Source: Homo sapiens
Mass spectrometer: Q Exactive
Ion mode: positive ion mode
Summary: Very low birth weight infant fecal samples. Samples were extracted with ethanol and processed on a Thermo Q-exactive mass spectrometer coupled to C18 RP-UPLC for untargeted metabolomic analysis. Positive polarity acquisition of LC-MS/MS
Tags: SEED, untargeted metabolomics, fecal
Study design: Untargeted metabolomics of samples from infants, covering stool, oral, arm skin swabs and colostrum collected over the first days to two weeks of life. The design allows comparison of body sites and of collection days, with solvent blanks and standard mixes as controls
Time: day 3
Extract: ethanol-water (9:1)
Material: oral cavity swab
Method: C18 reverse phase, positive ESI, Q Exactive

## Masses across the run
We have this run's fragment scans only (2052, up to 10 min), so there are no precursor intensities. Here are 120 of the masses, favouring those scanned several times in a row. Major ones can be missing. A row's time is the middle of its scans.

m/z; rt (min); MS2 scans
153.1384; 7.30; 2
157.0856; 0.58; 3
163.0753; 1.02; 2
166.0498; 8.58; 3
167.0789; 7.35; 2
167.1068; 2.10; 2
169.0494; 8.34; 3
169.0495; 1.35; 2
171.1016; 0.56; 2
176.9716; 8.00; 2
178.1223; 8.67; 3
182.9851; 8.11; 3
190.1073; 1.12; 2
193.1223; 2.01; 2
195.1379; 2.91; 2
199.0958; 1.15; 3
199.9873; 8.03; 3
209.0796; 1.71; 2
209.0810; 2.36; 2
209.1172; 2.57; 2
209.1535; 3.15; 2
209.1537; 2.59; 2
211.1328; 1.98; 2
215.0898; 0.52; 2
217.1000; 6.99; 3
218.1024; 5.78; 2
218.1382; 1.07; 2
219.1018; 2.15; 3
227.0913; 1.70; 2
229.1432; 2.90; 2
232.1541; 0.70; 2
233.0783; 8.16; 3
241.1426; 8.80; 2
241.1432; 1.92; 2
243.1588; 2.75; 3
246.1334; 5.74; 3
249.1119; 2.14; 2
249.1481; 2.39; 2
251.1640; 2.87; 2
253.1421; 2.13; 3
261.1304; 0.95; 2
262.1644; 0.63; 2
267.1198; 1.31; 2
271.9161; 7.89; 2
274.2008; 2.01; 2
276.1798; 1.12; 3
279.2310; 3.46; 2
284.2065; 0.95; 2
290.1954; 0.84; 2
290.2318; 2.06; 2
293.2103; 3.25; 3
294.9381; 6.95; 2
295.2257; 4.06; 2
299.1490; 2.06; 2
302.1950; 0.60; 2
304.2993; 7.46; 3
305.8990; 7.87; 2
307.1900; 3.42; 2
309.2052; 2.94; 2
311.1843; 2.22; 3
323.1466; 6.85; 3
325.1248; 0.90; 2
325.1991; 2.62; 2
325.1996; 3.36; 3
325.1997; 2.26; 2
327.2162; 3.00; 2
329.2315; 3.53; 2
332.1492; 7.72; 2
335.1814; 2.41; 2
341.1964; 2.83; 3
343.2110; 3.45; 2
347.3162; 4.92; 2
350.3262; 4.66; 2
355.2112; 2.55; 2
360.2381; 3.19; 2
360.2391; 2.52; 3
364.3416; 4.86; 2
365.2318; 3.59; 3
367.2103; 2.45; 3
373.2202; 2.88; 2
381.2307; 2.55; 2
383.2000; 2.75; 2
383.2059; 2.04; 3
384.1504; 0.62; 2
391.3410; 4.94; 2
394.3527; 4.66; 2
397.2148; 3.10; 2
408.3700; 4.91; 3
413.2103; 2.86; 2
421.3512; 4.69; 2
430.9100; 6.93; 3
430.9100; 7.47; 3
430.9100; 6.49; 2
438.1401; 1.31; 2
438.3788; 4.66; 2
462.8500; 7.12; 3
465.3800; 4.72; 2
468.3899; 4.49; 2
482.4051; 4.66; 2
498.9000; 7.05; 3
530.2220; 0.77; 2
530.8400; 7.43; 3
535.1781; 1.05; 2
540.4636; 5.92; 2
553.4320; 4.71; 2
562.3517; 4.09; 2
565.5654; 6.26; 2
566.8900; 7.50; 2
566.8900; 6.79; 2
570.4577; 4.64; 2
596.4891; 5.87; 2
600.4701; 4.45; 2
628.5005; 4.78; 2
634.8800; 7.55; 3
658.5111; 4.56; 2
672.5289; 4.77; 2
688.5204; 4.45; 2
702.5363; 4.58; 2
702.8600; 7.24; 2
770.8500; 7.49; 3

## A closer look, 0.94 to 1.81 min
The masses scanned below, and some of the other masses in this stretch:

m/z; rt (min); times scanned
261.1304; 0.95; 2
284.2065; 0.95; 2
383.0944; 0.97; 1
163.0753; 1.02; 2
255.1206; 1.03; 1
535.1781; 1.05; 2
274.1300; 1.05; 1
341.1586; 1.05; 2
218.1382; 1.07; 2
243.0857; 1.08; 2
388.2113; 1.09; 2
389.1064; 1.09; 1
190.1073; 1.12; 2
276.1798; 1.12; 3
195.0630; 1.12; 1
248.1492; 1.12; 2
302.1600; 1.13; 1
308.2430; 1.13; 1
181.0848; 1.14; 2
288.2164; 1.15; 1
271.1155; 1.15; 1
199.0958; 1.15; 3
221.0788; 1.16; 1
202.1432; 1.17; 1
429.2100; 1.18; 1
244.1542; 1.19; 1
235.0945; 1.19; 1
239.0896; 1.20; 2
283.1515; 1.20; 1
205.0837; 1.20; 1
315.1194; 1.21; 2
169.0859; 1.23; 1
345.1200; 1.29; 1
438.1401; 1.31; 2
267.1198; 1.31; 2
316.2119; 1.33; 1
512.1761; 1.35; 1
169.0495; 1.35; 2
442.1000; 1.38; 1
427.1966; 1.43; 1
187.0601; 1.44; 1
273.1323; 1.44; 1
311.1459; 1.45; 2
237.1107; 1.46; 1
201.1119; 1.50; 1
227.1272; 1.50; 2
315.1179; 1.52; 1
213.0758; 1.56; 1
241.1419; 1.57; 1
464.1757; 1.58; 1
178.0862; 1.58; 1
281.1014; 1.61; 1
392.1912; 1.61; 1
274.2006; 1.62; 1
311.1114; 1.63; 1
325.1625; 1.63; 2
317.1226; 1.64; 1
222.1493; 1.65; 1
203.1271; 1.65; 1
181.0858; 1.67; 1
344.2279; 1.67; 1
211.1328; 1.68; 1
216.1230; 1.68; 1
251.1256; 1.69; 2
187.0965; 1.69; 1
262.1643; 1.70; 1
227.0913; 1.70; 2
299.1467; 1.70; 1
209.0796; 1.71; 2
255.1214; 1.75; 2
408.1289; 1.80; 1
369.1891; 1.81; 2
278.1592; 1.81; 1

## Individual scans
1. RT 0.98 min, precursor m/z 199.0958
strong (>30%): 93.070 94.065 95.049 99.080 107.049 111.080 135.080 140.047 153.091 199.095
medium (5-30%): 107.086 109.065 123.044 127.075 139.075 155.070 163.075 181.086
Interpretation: Ion formula C10H15O4+; adduct and structure open. A better scan would help confirm this. (p = 0.98).
Assigned peaks: m/z 93.070 C7H9+; m/z 95.049 C6H7O+; m/z 99.080 C6H11O+; m/z 107.049 C7H7O+ (C3H8O3 lost); m/z 107.086 C8H11+ (C2H4O4 lost); m/z 109.065 C7H9O+ (C3H6O3 lost); m/z 111.080 C7H11O+ (C3H4O3 lost); m/z 123.044 C7H7O2+ (C3H8O2 lost); m/z 127.075 C7H11O2+ (C3H4O2 lost); m/z 139.075 C8H11O2+ (C2H4O2 lost); m/z 153.091 C9H13O2+ (CH2O2 lost); m/z 155.070 C8H11O3+ (C2H4O lost); m/z 163.075 C10H11O2+ (2 H2O lost); m/z 181.086 C10H13O3+ (H2O lost); m/z 199.095 C10H15O4+ (precursor)

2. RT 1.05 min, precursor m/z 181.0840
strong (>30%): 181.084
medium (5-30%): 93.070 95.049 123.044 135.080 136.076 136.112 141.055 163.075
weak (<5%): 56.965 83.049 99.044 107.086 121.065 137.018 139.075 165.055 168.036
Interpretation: Best ion formula, uncertain: C10H13O3+. A better scan would help confirm this. (p = 0.88).
Assigned peaks: m/z 83.049 C5H7O+ (C5H6O2 lost); m/z 93.070 C7H9+ (C3H4O3 lost); m/z 95.049 C6H7O+ (C4H6O2 lost); m/z 99.044 C5H7O2+ (C5H6O lost); m/z 107.086 C8H11+ (C2H2O3 lost); m/z 121.065 C8H9O+ (C2H4O2 lost); m/z 123.044 C7H7O2+ (C3H6O lost); m/z 139.075 C8H11O2+ (C2H2O lost); m/z 141.055 C7H9O3+ (C3H4 lost); m/z 163.075 C10H11O2+ (H2O lost); m/z 165.055 C9H9O3+ (CH4 lost); m/z 181.084 C10H13O3+ (precursor)

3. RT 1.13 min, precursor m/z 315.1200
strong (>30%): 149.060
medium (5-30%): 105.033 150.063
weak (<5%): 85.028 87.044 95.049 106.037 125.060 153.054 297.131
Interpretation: Likely Diethylene glycol dibenzoate, O=C(OCCOCCOC(=O)c1ccccc1)c1ccccc1 (C18H18O5, [M+H]+). A better scan would help confirm this. (p = 0.73).
Possible structures for C18H18O5 [M+H]+ (probability): Diethylene glycol dibenzoate, O=C(OCCOCCOC(=O)c1ccccc1)c1ccccc1 0.73; something else 0.27
Assigned peaks: m/z 105.033 C7H5O+ benzoyl; m/z 149.060 C9H9O2+ (*CCOC(=O)c1ccccc1); m/z 153.054 C8H9O3+

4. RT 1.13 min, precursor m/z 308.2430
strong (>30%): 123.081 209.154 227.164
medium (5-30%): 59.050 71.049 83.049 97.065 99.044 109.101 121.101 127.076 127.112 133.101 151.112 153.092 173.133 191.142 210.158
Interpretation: Ion C15H34NO5+, likely [M+NH4]+ of C15H30O5; structure open. (p = 0.76).
Assigned peaks: m/z 59.050 C3H7O+; m/z 71.049 C4H7O+; m/z 83.049 C5H7O+; m/z 97.065 C6H9O+; m/z 99.044 C5H7O2+; m/z 109.101 C8H13+; m/z 127.076 C7H11O2+; m/z 127.112 C8H15O+; m/z 151.112 C10H15O+; m/z 153.092 C9H13O2+; m/z 191.142 C13H19O+; m/z 209.154 C13H21O2+; m/z 227.164 C13H23O3+

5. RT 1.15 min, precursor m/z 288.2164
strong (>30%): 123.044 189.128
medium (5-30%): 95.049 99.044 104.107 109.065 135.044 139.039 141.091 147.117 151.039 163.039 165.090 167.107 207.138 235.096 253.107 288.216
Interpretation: Best ion formula, uncertain: C15H30NO4+. A better scan would help confirm this. (p = 0.73).
Assigned peaks: m/z 95.049 C6H7O+; m/z 99.044 C5H7O2+; m/z 104.107 C5H14NO+; m/z 109.065 C7H9O+; m/z 123.044 C7H7O2+; m/z 135.044 C8H7O2+; m/z 139.039 C7H7O3+; m/z 141.091 C8H13O2+; m/z 147.117 C11H15+; m/z 189.128 C13H17O+; m/z 207.138 C13H19O2+; m/z 288.216 C15H30NO4+ (precursor)

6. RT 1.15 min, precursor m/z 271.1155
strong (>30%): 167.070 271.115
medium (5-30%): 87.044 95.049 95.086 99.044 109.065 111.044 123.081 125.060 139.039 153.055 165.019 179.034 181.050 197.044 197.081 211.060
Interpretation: Best ion formula, uncertain: C11H20NaO6+. Another ion of the same compound would help confirm this. (p = 0.87).
Assigned peaks: m/z 87.044 C4H7O2+; m/z 95.049 C6H7O+; m/z 95.086 C7H11+; m/z 99.044 C5H7O2+; m/z 109.065 C7H9O+; m/z 111.044 C6H7O2+; m/z 125.060 C7H9O2+; m/z 139.039 C7H7O3+; m/z 153.055 C8H9O3+; m/z 167.070 C9H11O3+; m/z 197.081 C10H13O4+; m/z 271.115 C11H20NaO6+ (precursor)

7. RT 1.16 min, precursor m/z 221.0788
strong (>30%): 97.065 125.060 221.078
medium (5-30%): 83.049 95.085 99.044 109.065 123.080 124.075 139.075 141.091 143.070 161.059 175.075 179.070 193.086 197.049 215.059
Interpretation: Best ion formula, uncertain: C10H14NaO4+. (p = 0.61).
Possible structures for C10H14O4 [M+Na]+ (probability): 3,4-diacetylhexane-2,5-dione, CC(=O)C(C(C)=O)C(C(C)=O)C(C)=O 0.10; something else 0.90
Assigned peaks: m/z 83.049 C5H7O+; m/z 95.085 C7H11+; m/z 97.065 C6H9O+; m/z 99.044 C5H7O2+; m/z 109.065 C7H9O+; m/z 125.060 C7H9O2+ (C3H5NaO2 lost); m/z 139.075 C8H11O2+ (C2H3NaO2 lost); m/z 141.091 C8H13O2+ (C2HNaO2 lost); m/z 143.070 C7H11O3+ (C3H3NaO lost); m/z 161.059 C10H9O2+; m/z 179.070 C10H11O3+; m/z 221.078 C10H14NaO4+ (precursor)

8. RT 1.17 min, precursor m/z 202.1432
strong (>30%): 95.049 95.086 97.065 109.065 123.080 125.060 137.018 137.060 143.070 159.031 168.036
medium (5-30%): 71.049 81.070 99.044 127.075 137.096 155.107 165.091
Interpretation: Ion C10H20NO3+, likely [M+NH4]+ of C10H16O3; structure open. (p = 0.81).
Assigned peaks: m/z 71.049 C4H7O+; m/z 81.070 C6H9+; m/z 95.049 C6H7O+; m/z 95.086 C7H11+; m/z 97.065 C6H9O+; m/z 99.044 C5H7O2+; m/z 109.065 C7H9O+; m/z 125.060 C7H9O2+; m/z 127.075 C7H11O2+ (C3H9NO lost); m/z 137.096 C9H13O+; m/z 143.070 C7H11O3+ (C3H9N lost); m/z 155.107 C9H15O2+ (CH5NO lost)

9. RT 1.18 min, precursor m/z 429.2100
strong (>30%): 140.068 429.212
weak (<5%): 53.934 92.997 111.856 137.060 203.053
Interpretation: Best ion formula, uncertain: C19H34NaO9+.

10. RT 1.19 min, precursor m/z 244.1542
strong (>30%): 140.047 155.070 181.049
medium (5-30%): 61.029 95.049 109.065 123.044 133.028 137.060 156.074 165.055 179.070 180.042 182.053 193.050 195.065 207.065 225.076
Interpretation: Ion C12H22NO4+, likely [M+NH4]+ of C12H18O4; structure open. Some main peaks are unassigned, so the spectrum may be mixed.

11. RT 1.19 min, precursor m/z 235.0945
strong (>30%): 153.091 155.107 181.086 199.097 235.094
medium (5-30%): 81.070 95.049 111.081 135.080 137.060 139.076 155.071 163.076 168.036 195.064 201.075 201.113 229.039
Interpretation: Best ion formula, uncertain: C11H16NaO4+. Another ion of the same compound would help confirm this. (p = 0.89).
Assigned peaks: m/z 81.070 C6H9+; m/z 95.049 C6H7O+; m/z 111.081 C7H11O+; m/z 137.060 C8H9O2+ (C3H7NaO2 lost); m/z 139.076 C8H11O2+ (C3H5NaO2 lost); m/z 153.091 C9H13O2+ (C2H3NaO2 lost); m/z 155.071 C8H11O3+ (C3H5NaO lost); m/z 155.107 C9H15O2+ (C2HNaO2 lost); m/z 163.076 C10H11O2+; m/z 181.086 C10H13O3+ (CH3NaO lost); m/z 199.097 C10H15O4+ (CHNa lost); m/z 235.094 C11H16NaO4+ (precursor)

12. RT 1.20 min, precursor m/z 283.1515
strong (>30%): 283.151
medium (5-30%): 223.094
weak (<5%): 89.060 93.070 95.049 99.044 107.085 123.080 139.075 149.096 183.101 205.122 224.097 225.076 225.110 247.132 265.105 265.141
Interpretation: Ion C13H24NaO5+, likely [M+Na]+ of C13H24O5; structure open. (p = 0.78).
Assigned peaks: m/z 89.060 C4H9O2+; m/z 93.070 C7H9+; m/z 95.049 C6H7O+; m/z 99.044 C5H7O2+; m/z 107.085 C8H11+; m/z 139.075 C8H11O2+; m/z 205.122 C13H17O2+; m/z 223.094 C10H16NaO4+ (C3H8O lost); m/z 265.141 C13H22NaO4+ (H2O lost); m/z 283.151 C13H24NaO5+ (precursor)

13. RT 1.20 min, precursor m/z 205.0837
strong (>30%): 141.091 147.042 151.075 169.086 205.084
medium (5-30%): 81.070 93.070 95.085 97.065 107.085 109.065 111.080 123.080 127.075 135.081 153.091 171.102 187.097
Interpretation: Best ion formula, uncertain: C10H14NaO3+. A better scan would help confirm this. (p = 0.81).
Assigned peaks: m/z 81.070 C6H9+; m/z 93.070 C7H9+; m/z 95.085 C7H11+; m/z 97.065 C6H9O+; m/z 107.085 C8H11+ (C2H3NaO3 lost); m/z 109.065 C7H9O+ (C3H5NaO2 lost); m/z 111.080 C7H11O+ (C3H3NaO2 lost); m/z 127.075 C7H11O2+ (C3H3NaO lost); m/z 141.091 C8H13O2+ (C2HNaO lost); m/z 147.042 C7H8NaO2+ (C3H6O lost); m/z 151.075 C9H11O2+ (CH3NaO lost); m/z 153.091 C9H13O2+ (CHNaO lost); m/z 169.086 C9H13O3+ (CHNa lost); m/z 205.084 C10H14NaO3+ (precursor)

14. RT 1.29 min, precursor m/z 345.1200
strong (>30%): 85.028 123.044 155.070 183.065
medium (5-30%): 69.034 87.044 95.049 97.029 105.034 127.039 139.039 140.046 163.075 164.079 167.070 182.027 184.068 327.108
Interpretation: Ion C15H21O9+, likely [M+H]+ of C15H20O9; structure open. (p = 0.98).
Assigned peaks: m/z 69.034 C4H5O+; m/z 85.028 C4H5O2+; m/z 87.044 C4H7O2+; m/z 95.049 C6H7O+; m/z 97.029 C5H5O2+; m/z 105.034 C7H5O+; m/z 123.044 C7H7O2+; m/z 127.039 C6H7O3+; m/z 139.039 C7H7O3+; m/z 155.070 C8H11O3+; m/z 163.075 C10H11O2+; m/z 167.070 C9H11O3+; m/z 183.065 C9H11O4+; m/z 327.108 C15H19O8+ (H2O lost)

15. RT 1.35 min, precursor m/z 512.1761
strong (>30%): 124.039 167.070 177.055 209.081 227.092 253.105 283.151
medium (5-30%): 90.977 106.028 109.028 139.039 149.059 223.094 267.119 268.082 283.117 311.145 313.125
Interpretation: Ion C23H30NO12+, likely [M+H]+ of C23H29NO12; structure open. (p = 0.92).
Assigned peaks: m/z 106.028 C6H4NO+; m/z 109.028 C6H5O2+; m/z 124.039 C6H6NO2+; m/z 139.039 C7H7O3+; m/z 149.059 C9H9O2+; m/z 167.070 C9H11O3+; m/z 177.055 C10H9O3+; m/z 209.081 C11H13O4+; m/z 227.092 C11H15O5+; m/z 267.119 C21H15+; m/z 268.082 C12H14NO6+; m/z 283.117 C14H19O6+; m/z 313.125 C22H17O2+

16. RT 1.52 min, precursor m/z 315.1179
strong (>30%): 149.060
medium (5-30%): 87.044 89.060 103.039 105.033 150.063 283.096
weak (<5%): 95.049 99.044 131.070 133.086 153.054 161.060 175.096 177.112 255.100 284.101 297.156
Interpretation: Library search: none. Tentative formulas, best first: C13H19N2O7+ 0.18. Small ions: 103.039 C4H7O3+, 89.060 C4H9O2+, 87.044 C4H7O2+.

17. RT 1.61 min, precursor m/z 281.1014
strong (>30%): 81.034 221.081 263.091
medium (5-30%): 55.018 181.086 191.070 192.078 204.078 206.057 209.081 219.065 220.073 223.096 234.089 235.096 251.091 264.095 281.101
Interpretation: Ion formula C14H17O6+; adduct and structure open. (p = 0.99).
Assigned peaks: m/z 55.018 C3H3O+; m/z 81.034 C5H5O+; m/z 181.086 C10H13O3+; m/z 191.070 C11H11O3+ (C3H6O3 lost); m/z 209.081 C11H13O4+ (C3H4O2 lost); m/z 219.065 C12H11O4+ (C2H6O2 lost); m/z 221.081 C12H13O4+ (C2H4O2 lost); m/z 223.096 C12H15O4+ (C2H2O2 lost); m/z 235.096 C13H15O4+ (CH2O2 lost); m/z 251.091 C13H15O5+ (CH2O lost); m/z 263.091 C14H15O5+ (H2O lost); m/z 281.101 C14H17O6+ (precursor)

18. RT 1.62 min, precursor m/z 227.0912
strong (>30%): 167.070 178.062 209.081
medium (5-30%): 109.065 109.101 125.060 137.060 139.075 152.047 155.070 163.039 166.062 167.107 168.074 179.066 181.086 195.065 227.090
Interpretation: Ion formula C11H15O5+; adduct and structure open. (p = 1.00).
Assigned peaks: m/z 109.065 C7H9O+; m/z 109.101 C8H13+; m/z 125.060 C7H9O2+; m/z 137.060 C8H9O2+ (C3H6O3 lost); m/z 139.075 C8H11O2+ (C3H4O3 lost); m/z 155.070 C8H11O3+ (C3H4O2 lost); m/z 163.039 C9H7O3+; m/z 167.070 C9H11O3+ (C2H4O2 lost); m/z 181.086 C10H13O3+ (CH2O2 lost); m/z 195.065 C10H11O4+ (CH4O lost); m/z 209.081 C11H13O4+ (H2O lost); m/z 227.090 C11H15O5+ (precursor)

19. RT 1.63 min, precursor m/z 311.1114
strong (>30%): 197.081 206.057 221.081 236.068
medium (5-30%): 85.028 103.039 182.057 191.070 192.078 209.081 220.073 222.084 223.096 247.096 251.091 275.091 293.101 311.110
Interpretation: Ion formula C15H19O7+; adduct and structure open. (p = 0.99).
Assigned peaks: m/z 85.028 C4H5O2+; m/z 103.039 C4H7O3+; m/z 191.070 C11H11O3+; m/z 197.081 C10H13O4+; m/z 209.081 C11H13O4+; m/z 221.081 C12H13O4+ (C3H6O3 lost); m/z 223.096 C12H15O4+ (C3H4O3 lost); m/z 247.096 C14H15O4+ (CH2O2 + H2O lost); m/z 251.091 C13H15O5+ (C2H4O2 lost); m/z 275.091 C15H15O5+ (2 H2O lost); m/z 293.101 C15H17O6+ (H2O lost); m/z 311.110 C15H19O7+ (precursor)

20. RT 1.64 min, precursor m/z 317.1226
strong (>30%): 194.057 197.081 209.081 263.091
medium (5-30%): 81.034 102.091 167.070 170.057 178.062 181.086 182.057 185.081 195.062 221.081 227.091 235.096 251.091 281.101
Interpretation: Ion C14H21O8+, likely [M+H]+ of C14H20O8; structure open. (p = 0.97).
Assigned peaks: m/z 81.034 C5H5O+; m/z 167.070 C9H11O3+; m/z 181.086 C10H13O3+; m/z 185.081 C9H13O4+; m/z 197.081 C10H13O4+; m/z 209.081 C11H13O4+; m/z 221.081 C12H13O4+; m/z 227.091 C11H15O5+ (C3H6O3 lost); m/z 235.096 C13H15O4+; m/z 251.091 C13H15O5+; m/z 263.091 C14H15O5+ (3 H2O lost); m/z 281.101 C14H17O6+ (2 H2O lost)

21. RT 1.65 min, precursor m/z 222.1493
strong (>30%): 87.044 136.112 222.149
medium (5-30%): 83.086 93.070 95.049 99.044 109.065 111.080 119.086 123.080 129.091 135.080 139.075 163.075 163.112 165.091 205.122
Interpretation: Ion formula C13H20NO2+; adduct and structure open. (p = 1.00).
Assigned peaks: m/z 83.086 C6H11+; m/z 87.044 C4H7O2+; m/z 93.070 C7H9+; m/z 95.049 C6H7O+; m/z 99.044 C5H7O2+; m/z 109.065 C7H9O+; m/z 111.080 C7H11O+; m/z 119.086 C9H11+; m/z 129.091 C7H13O2+ (C6H7N lost); m/z 136.112 C9H14N+ (C4H6O2 lost); m/z 139.075 C8H11O2+ (C5H9N lost); m/z 163.075 C10H11O2+ (C3H9N lost); m/z 163.112 C11H15O+ (C2H5NO lost); m/z 165.091 C10H13O2+ (C3H7N lost); m/z 205.122 C13H17O2+ (NH3 lost); m/z 222.149 C13H20NO2+ (precursor)

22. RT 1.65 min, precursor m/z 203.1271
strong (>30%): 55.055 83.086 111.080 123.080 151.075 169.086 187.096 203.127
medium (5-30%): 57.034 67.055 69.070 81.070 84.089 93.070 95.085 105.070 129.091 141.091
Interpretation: Ion formula C10H19O4+; adduct and structure open. (p = 0.98).
Assigned peaks: m/z 55.055 C4H7+; m/z 57.034 C3H5O+; m/z 67.055 C5H7+; m/z 69.070 C5H9+; m/z 81.070 C6H9+; m/z 83.086 C6H11+; m/z 93.070 C7H9+; m/z 95.085 C7H11+; m/z 105.070 C8H9+; m/z 111.080 C7H11O+ (C3H8O3 lost); m/z 129.091 C7H13O2+ (C3H6O2 lost); m/z 141.091 C8H13O2+ (C2H6O2 lost); m/z 151.075 C9H11O2+; m/z 169.086 C9H13O3+; m/z 187.096 C9H15O4+ (CH4 lost); m/z 203.127 C10H19O4+ (precursor)

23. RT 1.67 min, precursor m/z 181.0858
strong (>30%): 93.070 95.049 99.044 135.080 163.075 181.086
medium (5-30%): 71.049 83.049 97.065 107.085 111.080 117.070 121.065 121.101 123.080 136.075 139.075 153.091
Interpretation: Ion formula C10H13O3+; adduct and structure open. (p = 1.00).
Assigned peaks: m/z 71.049 C4H7O+; m/z 83.049 C5H7O+ (C5H6O2 lost); m/z 93.070 C7H9+ (C3H4O3 lost); m/z 95.049 C6H7O+ (C4H6O2 lost); m/z 97.065 C6H9O+ (C4H4O2 lost); m/z 99.044 C5H7O2+ (C5H6O lost); m/z 107.085 C8H11+ (C2H2O3 lost); m/z 111.080 C7H11O+ (C3H2O2 lost); m/z 117.070 C9H9+ (CH2O2 + H2O lost); m/z 121.065 C8H9O+ (C2H4O2 lost); m/z 139.075 C8H11O2+ (C2H2O lost); m/z 153.091 C9H13O2+ (CO lost); m/z 163.075 C10H11O2+ (H2O lost); m/z 181.086 C10H13O3+ (precursor)

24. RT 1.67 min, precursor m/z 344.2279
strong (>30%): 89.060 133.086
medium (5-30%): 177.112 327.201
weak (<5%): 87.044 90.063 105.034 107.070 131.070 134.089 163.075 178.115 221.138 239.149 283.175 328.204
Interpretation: [M+NH4]+ of C14H30O8: heptaethylene glycol, OCCOCCOCCOCCOCCOCCOCCO. (p = 0.96). Class: Organooxygen compounds.
Possible structures for C14H30O8 [M+NH4]+ (probability): heptaethylene glycol, OCCOCCOCCOCCOCCOCCOCCO 0.96; something else 0.04
Assigned peaks: m/z 89.060 C4H9O2+ (*CCOCCO); m/z 177.112 C8H17O4+ (*CCOCCOCCOCCO); m/z 327.201 C14H31O8+ (NH3 lost)

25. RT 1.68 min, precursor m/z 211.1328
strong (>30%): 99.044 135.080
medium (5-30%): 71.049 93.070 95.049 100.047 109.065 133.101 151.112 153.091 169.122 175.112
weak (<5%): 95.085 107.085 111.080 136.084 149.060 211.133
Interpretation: Ion formula C12H19O3+; adduct and structure open. (p = 1.00).
Assigned peaks: m/z 71.049 C4H7O+; m/z 93.070 C7H9+; m/z 95.049 C6H7O+; m/z 95.085 C7H11+; m/z 99.044 C5H7O2+; m/z 107.085 C8H11+; m/z 109.065 C7H9O+; m/z 111.080 C7H11O+; m/z 149.060 C9H9O2+; m/z 151.112 C10H15O+ (C2H4O2 lost); m/z 153.091 C9H13O2+ (C3H6O lost); m/z 169.122 C10H17O2+ (C2H2O lost); m/z 175.112 C12H15O+ (2 H2O lost); m/z 211.133 C12H19O3+ (precursor)

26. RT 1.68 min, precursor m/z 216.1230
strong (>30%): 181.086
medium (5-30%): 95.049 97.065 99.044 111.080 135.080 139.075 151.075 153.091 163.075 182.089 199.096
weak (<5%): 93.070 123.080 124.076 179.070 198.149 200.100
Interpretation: Ion C10H18NO4+, likely [M+NH4]+ of C10H14O4; structure open. (p = 0.97).
Possible structures for C10H14O4 [M+NH4]+ (probability): 1-(2-methyl-5-oxooxolan-2-yl)pentane-1,4-dione, CC(=O)CCC(=O)C1(C)CCC(=O)O1 0.15; 5-methyl-5-[(5-oxooxolan-2-yl)methyl]oxolan-2-one, CC1(CC2CCC(=O)O2)CCC(=O)O1 0.03; something else 0.82
Assigned peaks: m/z 93.070 C7H9+; m/z 95.049 C6H7O+; m/z 97.065 C6H9O+; m/z 99.044 C5H7O2+; m/z 111.080 C7H11O+; m/z 139.075 C8H11O2+ (C2H7NO2 lost); m/z 151.075 C9H11O2+; m/z 153.091 C9H13O2+ (CH5NO2 lost); m/z 163.075 C10H11O2+ (2 H2O + NH3 lost); m/z 181.086 C10H13O3+ (H2O + NH3 lost); m/z 199.096 C10H15O4+ (NH3 lost)

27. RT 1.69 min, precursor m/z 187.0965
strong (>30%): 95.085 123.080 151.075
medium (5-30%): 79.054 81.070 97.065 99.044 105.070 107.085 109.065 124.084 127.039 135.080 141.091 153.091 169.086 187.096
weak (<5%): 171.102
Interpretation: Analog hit: Azelaic acid | O=C(O)CCCCCCCC(=O)O | [M+H]+ | delta -2.0157 | -H2. Likely C9H14O4, observed as [M+H]+. The link is tentative.
Assigned peaks: m/z 79.054 C6H7+; m/z 81.070 C6H9+; m/z 95.085 C7H11+ (C2H4O4 lost); m/z 105.070 C8H9+; m/z 107.085 C8H11+ (CH4O4 lost); m/z 109.065 C7H9O+ (C2H6O3 lost); m/z 141.091 C8H13O2+ (CH2O2 lost); m/z 151.075 C9H11O2+ (2 H2O lost); m/z 169.086 C9H13O3+ (H2O lost); m/z 187.096 C9H15O4+ (precursor)

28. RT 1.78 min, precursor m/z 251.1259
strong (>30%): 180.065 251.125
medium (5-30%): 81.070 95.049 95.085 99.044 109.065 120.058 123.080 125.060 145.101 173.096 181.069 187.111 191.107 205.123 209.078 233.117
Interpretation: Best ion formula, uncertain: C14H19O4+. A better scan would help confirm this. (p = 0.87).
Assigned peaks: m/z 81.070 C6H9+; m/z 95.049 C6H7O+; m/z 95.085 C7H11+; m/z 99.044 C5H7O2+; m/z 109.065 C7H9O+; m/z 125.060 C7H9O2+; m/z 145.101 C11H13+; m/z 173.096 C12H13O+ (C2H6O3 lost); m/z 187.111 C13H15O+ (CH2O2 + H2O lost); m/z 191.107 C12H15O2+ (C2H4O2 lost); m/z 205.123 C13H17O2+ (CH2O2 lost); m/z 233.117 C14H17O3+ (H2O lost); m/z 251.125 C14H19O4+ (precursor)

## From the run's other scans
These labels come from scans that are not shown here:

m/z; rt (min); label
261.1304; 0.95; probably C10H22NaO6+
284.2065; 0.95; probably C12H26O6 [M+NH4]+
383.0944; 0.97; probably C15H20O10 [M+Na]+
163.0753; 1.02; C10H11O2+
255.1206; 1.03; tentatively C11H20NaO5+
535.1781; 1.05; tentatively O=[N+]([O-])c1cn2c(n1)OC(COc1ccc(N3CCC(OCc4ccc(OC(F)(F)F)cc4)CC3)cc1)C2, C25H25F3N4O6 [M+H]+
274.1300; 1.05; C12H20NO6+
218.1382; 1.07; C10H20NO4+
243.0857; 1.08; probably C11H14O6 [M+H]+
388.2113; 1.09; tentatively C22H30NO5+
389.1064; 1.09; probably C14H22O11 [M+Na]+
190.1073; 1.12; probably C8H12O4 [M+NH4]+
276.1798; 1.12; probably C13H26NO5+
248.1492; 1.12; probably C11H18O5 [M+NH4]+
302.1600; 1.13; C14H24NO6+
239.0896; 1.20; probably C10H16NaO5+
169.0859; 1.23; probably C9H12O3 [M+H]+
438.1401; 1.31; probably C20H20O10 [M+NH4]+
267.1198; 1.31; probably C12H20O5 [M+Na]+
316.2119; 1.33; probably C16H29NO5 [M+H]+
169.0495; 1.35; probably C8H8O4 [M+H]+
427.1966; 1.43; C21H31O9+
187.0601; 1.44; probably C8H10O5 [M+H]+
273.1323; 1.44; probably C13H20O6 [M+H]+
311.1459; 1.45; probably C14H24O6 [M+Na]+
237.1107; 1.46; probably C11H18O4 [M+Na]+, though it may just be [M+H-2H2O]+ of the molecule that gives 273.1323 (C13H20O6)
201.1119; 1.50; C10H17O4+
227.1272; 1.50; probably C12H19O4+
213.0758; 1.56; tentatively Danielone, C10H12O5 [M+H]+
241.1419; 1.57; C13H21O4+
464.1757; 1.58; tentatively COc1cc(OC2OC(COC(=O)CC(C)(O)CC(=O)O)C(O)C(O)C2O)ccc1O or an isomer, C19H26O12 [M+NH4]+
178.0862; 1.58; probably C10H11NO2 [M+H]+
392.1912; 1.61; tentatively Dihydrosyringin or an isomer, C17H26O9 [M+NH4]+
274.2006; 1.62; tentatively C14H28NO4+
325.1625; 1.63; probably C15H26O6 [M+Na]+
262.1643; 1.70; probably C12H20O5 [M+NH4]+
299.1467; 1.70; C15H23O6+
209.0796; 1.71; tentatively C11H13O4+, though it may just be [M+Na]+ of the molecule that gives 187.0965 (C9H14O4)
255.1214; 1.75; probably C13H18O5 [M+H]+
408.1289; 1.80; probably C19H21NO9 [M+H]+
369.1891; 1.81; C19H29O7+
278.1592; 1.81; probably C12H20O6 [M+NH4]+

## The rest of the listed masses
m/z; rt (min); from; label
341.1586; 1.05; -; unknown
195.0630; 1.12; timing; probably [M+Na]+ of the molecule that gives 190.1073 (C8H12O4)
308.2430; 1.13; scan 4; probably C15H30O5 [M+NH4]+
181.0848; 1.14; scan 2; tentatively C10H13O3+
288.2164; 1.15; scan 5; tentatively C15H30NO4+
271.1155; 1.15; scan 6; tentatively C11H20NaO6+
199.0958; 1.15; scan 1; probably C10H15O4+
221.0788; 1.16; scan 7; tentatively C10H14NaO4+
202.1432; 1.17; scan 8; probably C10H16O3 [M+NH4]+
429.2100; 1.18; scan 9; tentatively C19H34NaO9+
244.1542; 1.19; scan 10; probably C12H18O4 [M+NH4]+ (the spectrum may be mixed)
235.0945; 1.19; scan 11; tentatively C11H16NaO4+
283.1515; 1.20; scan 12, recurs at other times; probably C13H24O5 [M+Na]+ (perhaps background, or a peak's tail)
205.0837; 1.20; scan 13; tentatively C10H14NaO3+
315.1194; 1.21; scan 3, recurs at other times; likely Diethylene glycol dibenzoate, C18H18O5 [M+H]+, usually a lab contaminant (perhaps background, or a peak's tail)
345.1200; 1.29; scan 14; probably C15H20O9 [M+H]+
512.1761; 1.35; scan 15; probably C23H29NO12 [M+H]+
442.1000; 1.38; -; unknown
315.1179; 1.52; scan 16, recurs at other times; unknown (perhaps background, or a peak's tail)
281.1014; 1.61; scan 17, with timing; probably [M+H-2H2O]+ of the molecule that gives 317.1226 (C14H20O8)
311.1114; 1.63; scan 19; C15H19O7+
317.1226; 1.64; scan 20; probably C14H20O8 [M+H]+
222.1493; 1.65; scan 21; C13H20NO2+
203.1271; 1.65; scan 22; C10H19O4+
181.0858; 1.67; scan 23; C10H13O3+
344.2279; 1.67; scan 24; heptaethylene glycol, C14H30O8 [M+NH4]+, usually a lab contaminant
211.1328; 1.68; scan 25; C12H19O3+
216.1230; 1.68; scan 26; probably C10H14O4 [M+NH4]+
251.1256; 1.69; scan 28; tentatively C14H19O4+
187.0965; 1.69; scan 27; probably C9H14O4 [M+H]+
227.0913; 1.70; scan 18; C11H15O5+

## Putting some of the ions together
- At 1.12 min, 2 masses probably come from one molecule, C8H12O4: 190.1073 [M+NH4]+ and 195.0630 [M+Na]+.
- At 1.64 min, 2 masses probably come from one molecule, C14H20O8: 317.1226 [M+H]+ and 281.1014 [M+H-2H2O]+.